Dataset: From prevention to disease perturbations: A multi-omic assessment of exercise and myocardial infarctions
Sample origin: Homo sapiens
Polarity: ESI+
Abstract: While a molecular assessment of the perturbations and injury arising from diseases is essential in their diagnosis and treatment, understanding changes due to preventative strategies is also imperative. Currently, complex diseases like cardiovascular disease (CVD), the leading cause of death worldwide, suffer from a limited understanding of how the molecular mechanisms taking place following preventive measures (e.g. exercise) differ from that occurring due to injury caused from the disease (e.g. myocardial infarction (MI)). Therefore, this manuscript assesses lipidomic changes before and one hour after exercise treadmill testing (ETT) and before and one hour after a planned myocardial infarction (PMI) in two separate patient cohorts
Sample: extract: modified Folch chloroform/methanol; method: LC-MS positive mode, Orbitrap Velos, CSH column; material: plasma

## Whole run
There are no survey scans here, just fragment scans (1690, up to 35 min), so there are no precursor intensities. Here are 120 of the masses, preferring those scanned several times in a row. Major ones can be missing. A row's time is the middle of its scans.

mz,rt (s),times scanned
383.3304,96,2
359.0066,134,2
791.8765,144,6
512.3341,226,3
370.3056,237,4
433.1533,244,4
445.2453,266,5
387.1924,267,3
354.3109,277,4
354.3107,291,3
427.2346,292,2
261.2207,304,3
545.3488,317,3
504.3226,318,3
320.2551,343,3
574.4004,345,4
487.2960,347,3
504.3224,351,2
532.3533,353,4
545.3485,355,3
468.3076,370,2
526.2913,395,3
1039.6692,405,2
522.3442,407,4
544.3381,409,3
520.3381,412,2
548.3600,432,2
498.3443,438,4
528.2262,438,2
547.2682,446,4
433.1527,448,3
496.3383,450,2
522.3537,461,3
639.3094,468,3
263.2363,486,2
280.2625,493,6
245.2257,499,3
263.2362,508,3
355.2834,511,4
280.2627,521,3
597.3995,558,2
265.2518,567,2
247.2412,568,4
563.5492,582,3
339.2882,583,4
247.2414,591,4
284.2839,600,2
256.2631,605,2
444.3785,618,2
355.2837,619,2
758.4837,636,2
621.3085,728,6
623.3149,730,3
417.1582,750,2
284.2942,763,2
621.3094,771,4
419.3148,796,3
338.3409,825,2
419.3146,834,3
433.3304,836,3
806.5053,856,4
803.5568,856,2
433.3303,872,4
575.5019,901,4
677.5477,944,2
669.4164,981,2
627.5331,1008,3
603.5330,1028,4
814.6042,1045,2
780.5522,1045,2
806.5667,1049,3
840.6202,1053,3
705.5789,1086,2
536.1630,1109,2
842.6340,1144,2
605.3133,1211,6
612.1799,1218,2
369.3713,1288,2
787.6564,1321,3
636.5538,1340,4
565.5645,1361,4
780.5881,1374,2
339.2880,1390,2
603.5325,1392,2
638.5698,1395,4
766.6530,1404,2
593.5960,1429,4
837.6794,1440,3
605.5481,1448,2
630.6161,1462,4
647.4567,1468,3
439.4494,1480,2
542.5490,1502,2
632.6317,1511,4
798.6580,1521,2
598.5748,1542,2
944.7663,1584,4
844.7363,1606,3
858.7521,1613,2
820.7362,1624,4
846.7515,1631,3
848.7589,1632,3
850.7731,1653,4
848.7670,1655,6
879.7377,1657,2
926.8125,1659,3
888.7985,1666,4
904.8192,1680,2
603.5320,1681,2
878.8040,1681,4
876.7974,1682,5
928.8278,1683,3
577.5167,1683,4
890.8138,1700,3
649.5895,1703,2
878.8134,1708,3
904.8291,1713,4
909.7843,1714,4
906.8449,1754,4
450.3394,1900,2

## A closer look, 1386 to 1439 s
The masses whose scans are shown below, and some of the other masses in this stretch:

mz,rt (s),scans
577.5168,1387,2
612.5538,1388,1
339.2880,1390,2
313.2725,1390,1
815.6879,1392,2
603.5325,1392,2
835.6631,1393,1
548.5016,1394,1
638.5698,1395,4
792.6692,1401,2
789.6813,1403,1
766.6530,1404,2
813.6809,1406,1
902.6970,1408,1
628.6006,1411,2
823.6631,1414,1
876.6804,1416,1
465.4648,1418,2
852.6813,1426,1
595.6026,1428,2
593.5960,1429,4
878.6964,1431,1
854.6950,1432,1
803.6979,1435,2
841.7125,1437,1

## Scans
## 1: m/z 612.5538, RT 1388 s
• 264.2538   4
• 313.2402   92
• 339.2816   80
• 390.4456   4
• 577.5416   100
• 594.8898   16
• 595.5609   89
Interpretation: Tentative composition C37H74NO5+. A better scan would help confirm this.

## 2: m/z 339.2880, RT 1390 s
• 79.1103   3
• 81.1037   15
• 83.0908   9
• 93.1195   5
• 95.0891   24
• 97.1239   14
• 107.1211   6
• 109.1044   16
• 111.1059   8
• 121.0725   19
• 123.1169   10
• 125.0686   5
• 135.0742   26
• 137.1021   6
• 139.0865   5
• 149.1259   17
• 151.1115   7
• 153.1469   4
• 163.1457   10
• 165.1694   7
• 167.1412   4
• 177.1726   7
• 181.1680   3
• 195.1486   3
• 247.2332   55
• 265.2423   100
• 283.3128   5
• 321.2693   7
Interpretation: Ion formula C21H39O3+; adduct and structure open. A better scan would help confirm this. Some main peaks are unassigned, so the spectrum may be mixed.

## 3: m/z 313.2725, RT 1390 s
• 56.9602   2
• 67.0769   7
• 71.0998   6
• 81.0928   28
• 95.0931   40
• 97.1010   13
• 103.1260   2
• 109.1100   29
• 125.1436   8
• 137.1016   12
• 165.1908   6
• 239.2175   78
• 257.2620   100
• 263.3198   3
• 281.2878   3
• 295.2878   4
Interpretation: Tentative composition C19H37O3+. A better scan would help confirm this. Some main peaks are unassigned, so the spectrum may be mixed.

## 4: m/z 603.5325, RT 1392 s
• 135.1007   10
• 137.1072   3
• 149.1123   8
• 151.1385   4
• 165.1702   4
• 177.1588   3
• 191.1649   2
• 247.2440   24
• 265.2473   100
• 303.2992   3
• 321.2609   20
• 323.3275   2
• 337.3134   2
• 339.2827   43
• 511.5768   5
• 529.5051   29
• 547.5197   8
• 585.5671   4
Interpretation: Ion formula C39H71O4+; adduct and structure open. Some main peaks are unassigned, so the spectrum may be mixed.

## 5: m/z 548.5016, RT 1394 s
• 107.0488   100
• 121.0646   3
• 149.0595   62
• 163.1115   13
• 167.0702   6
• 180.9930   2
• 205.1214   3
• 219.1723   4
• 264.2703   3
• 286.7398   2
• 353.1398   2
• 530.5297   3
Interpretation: [M+NH4]+ of C35H62O3; probably Irganox 1076, CCCCCCCCCCCCCCCCCCOC(=O)CCc1cc(C(C)(C)C)c(O)c(C(C)(C)C)c1 or a near isomer. Likely class: Fatty Acyls.
Peak formulas, by exact mass: 107.0488: C7H7O+ | 149.0595: C9H9O2+ | 163.1115: C11H15O+ | 167.0702: C9H11O3+

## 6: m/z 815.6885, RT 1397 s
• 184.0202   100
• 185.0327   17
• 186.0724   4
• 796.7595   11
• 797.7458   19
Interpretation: Tentative composition C47H94N2O6P+. The selected precursor is its M+2 isotope peak.

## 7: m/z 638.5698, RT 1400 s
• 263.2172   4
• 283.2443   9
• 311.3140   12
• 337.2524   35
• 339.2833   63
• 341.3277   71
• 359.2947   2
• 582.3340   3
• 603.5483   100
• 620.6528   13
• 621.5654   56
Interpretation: Tentative composition C39H76NO5+. Some main peaks are unassigned, so the spectrum may be mixed.

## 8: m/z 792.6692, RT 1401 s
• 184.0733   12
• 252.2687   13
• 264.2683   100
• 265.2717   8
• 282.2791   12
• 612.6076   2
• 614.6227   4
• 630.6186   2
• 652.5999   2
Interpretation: Probably HexCer 42:2;O2, C48H91NO8, as [M+H-H2O]+.
Peak formulas, by exact mass: 252.2687: C17H34N+ | 264.2683: C18H34N+ | 282.2791: C18H36NO+ | 614.6227: C42H80NO+

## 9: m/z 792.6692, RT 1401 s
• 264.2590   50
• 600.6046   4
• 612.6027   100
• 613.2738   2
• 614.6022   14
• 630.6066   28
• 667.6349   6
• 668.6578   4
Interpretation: A weak lead: HexCer 42:2;O2, C48H91NO8, [M+H-H2O]+.
Peak formulas, by exact mass: 600.6046: C41H78NO+ | 630.6066: C46H78+•

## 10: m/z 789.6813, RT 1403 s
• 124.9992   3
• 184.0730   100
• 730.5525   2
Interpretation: [M+H]+ of SM 40:0;O2, C45H93N2O6P (rule-based lipid annotation). Sum composition; the individual chains are not resolved.
Peak formulas, by exact mass: 184.0730: C5H15NO4P+

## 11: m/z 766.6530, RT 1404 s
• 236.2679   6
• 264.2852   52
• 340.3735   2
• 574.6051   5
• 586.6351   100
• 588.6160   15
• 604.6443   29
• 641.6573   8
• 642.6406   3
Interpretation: Ion formula C46H88NO7+; adduct and structure open. A better scan would help confirm this.

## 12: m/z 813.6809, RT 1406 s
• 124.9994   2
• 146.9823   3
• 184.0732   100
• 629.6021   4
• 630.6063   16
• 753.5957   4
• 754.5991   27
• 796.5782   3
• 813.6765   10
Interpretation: [M+H]+ of SM 42:2;O2, C47H93N2O6P.
Peak formulas, by exact mass: 184.0732: C5H15NO4P+ | 629.6021: C46H77+ | 813.6765: C47H94N2O6P+ (precursor)

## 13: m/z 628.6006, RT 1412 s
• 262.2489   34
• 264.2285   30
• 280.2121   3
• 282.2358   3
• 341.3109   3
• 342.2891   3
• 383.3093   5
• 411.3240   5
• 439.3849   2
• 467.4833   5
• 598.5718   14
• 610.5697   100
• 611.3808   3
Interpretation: Probably Cer 42:3;O2, C42H79NO3, as [M+H-H2O]+. A better scan would help confirm this.
Peak formulas, by exact mass: 467.4833: C31H63O2+ | 610.5697: C42H74O2+•

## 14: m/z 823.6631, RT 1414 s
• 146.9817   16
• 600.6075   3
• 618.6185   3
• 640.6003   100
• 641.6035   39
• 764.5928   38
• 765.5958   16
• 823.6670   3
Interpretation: Likely formula C46H93N2O6P ([M+Na]+, ion C46H93N2NaO6P+). Likely class: Sphingolipids.
Peak formulas, by exact mass: 146.9817: C2H5NaO4P+ | 764.5928: C43H84NNaO6P+ (C3H9N lost) | 823.6670: C46H93N2NaO6P+ (precursor)

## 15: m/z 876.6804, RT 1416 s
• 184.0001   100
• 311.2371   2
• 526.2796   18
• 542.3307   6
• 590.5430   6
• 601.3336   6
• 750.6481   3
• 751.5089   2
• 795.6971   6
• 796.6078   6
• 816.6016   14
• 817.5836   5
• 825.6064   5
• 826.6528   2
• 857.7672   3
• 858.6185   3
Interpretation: Probably PC O-44:6, C52H94NO7P, as [M+H]+. A better scan would help confirm this.
Peak formulas, by exact mass: 184.0001: C3H7NO6P+ | 816.6016: C49H85O7P+•

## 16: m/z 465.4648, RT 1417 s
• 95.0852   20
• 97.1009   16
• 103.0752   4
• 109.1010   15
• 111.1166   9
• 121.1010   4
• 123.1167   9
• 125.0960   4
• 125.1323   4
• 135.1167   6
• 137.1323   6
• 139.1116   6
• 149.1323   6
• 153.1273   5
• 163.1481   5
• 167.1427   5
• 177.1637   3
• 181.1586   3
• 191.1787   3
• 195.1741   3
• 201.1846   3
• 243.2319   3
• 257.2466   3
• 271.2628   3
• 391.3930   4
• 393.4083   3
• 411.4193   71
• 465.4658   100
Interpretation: Formula only (level 4): ion C31H61O2+; adduct uncertain.
Peak formulas, by exact mass: 95.0852: C7H11+ | 97.1009: C7H13+ | 103.0752: C5H11O2+ | 109.1010: C8H13+ | 111.1166: C8H15+ | 121.1010: C9H13+ | 123.1167: C9H15+ | 125.0960: C8H13O+ | 125.1323: C9H17+ | 135.1167: C10H15+ | 137.1323: C10H17+ | 139.1116: C9H15O+ | 149.1323: C11H17+ | 153.1273: C10H17O+ | 163.1481: C12H19+ | 167.1427: C11H19O+ | 181.1586: C12H21O+ | 391.3930: C27H51O+ (C4H10O lost) | 393.4083: C27H53O+ (C4H8O lost) | 411.4193: C27H55O2+ (C4H6 lost) | 465.4658: C31H61O2+ (precursor)

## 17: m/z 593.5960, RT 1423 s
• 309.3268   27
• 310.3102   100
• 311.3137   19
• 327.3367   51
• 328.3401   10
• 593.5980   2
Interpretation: [M+H]+ of C38H76N2O2; probably CCCCCCCCCCCCCCCCCC(=O)NCCNC(=O)CCCCCCCCCCCCCCCCC or a near isomer. Likely class: Fatty Acyls.
Peak formulas, by exact mass: 309.3268: C20H41N2+ | 310.3102: C20H40NO+ | 327.3367: C20H43N2O+ | 593.5980: C38H77N2O2+ (precursor)

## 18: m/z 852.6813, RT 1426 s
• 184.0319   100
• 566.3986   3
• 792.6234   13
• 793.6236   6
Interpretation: Tentative composition C50H95NO7P+. A better scan would help confirm this.

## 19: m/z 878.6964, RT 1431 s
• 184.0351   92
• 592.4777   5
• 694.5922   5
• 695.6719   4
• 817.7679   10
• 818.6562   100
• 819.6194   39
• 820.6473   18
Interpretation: Tentative composition C52H97NO7P+. A better scan would help confirm this.

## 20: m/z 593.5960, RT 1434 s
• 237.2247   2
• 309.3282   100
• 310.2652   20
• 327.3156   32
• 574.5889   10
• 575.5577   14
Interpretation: Ion formula C38H77N2O2+; adduct and structure open. A better scan would help confirm this.

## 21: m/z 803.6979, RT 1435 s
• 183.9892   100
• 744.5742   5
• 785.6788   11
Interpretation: Ion formula C46H96N2O6P+; adduct and structure open. A better scan would help confirm this.

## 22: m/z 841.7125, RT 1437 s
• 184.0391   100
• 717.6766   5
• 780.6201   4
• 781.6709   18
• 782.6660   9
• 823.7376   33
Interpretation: Probably SM 44:2;O2, C49H97N2O6P, as [M+H]+. A better scan would help confirm this.
Peak formulas, by exact mass: 184.0391: C11H6NO2+

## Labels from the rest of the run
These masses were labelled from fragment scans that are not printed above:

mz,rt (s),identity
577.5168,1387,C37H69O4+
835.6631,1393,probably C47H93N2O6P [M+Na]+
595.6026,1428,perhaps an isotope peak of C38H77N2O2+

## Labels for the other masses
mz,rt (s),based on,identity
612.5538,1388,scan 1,tentatively C37H74NO5+
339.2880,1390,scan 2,probably C21H39O3+ (the spectrum may be mixed)
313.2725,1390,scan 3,tentatively C19H37O3+ (the spectrum may be mixed)
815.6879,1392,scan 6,perhaps an isotope peak of C47H94N2O6P+
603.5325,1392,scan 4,probably C39H71O4+ (the spectrum may be mixed)
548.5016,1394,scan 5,"likely Irganox 1076 or an isomer, C35H62O3 [M+NH4]+, usually a lab contaminant"
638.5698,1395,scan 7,tentatively C39H76NO5+ (the spectrum may be mixed)
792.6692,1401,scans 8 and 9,"likely HexCer 42:2;O2, C48H91NO8 [M+H-H2O]+"
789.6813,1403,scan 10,"SM 40:0;O2, C45H93N2O6P [M+H]+"
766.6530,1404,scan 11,probably C46H88NO7+
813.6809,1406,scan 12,"SM 42:2;O2, C47H93N2O6P [M+H]+"
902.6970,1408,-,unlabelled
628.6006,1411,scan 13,"likely Cer 42:3;O2, C42H79NO3 [M+H-H2O]+"
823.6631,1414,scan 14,probably C46H93N2O6P [M+Na]+
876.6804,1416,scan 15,"likely PC O-44:6, C52H94NO7P [M+H]+"
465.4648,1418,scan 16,C31H61O2+
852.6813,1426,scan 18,tentatively C50H95NO7P+
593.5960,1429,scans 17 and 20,"likely CCCCCCCCCCCCCCCCCC(=O)NCCNC(=O)CCCCCCCCCCCCCCCCC or an isomer, C38H76N2O2 [M+H]+, usually a lab contaminant"
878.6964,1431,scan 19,tentatively C52H97NO7P+
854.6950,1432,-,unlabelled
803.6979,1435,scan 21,probably C46H96N2O6P+
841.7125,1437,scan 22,"likely SM 44:2;O2, C49H97N2O6P [M+H]+"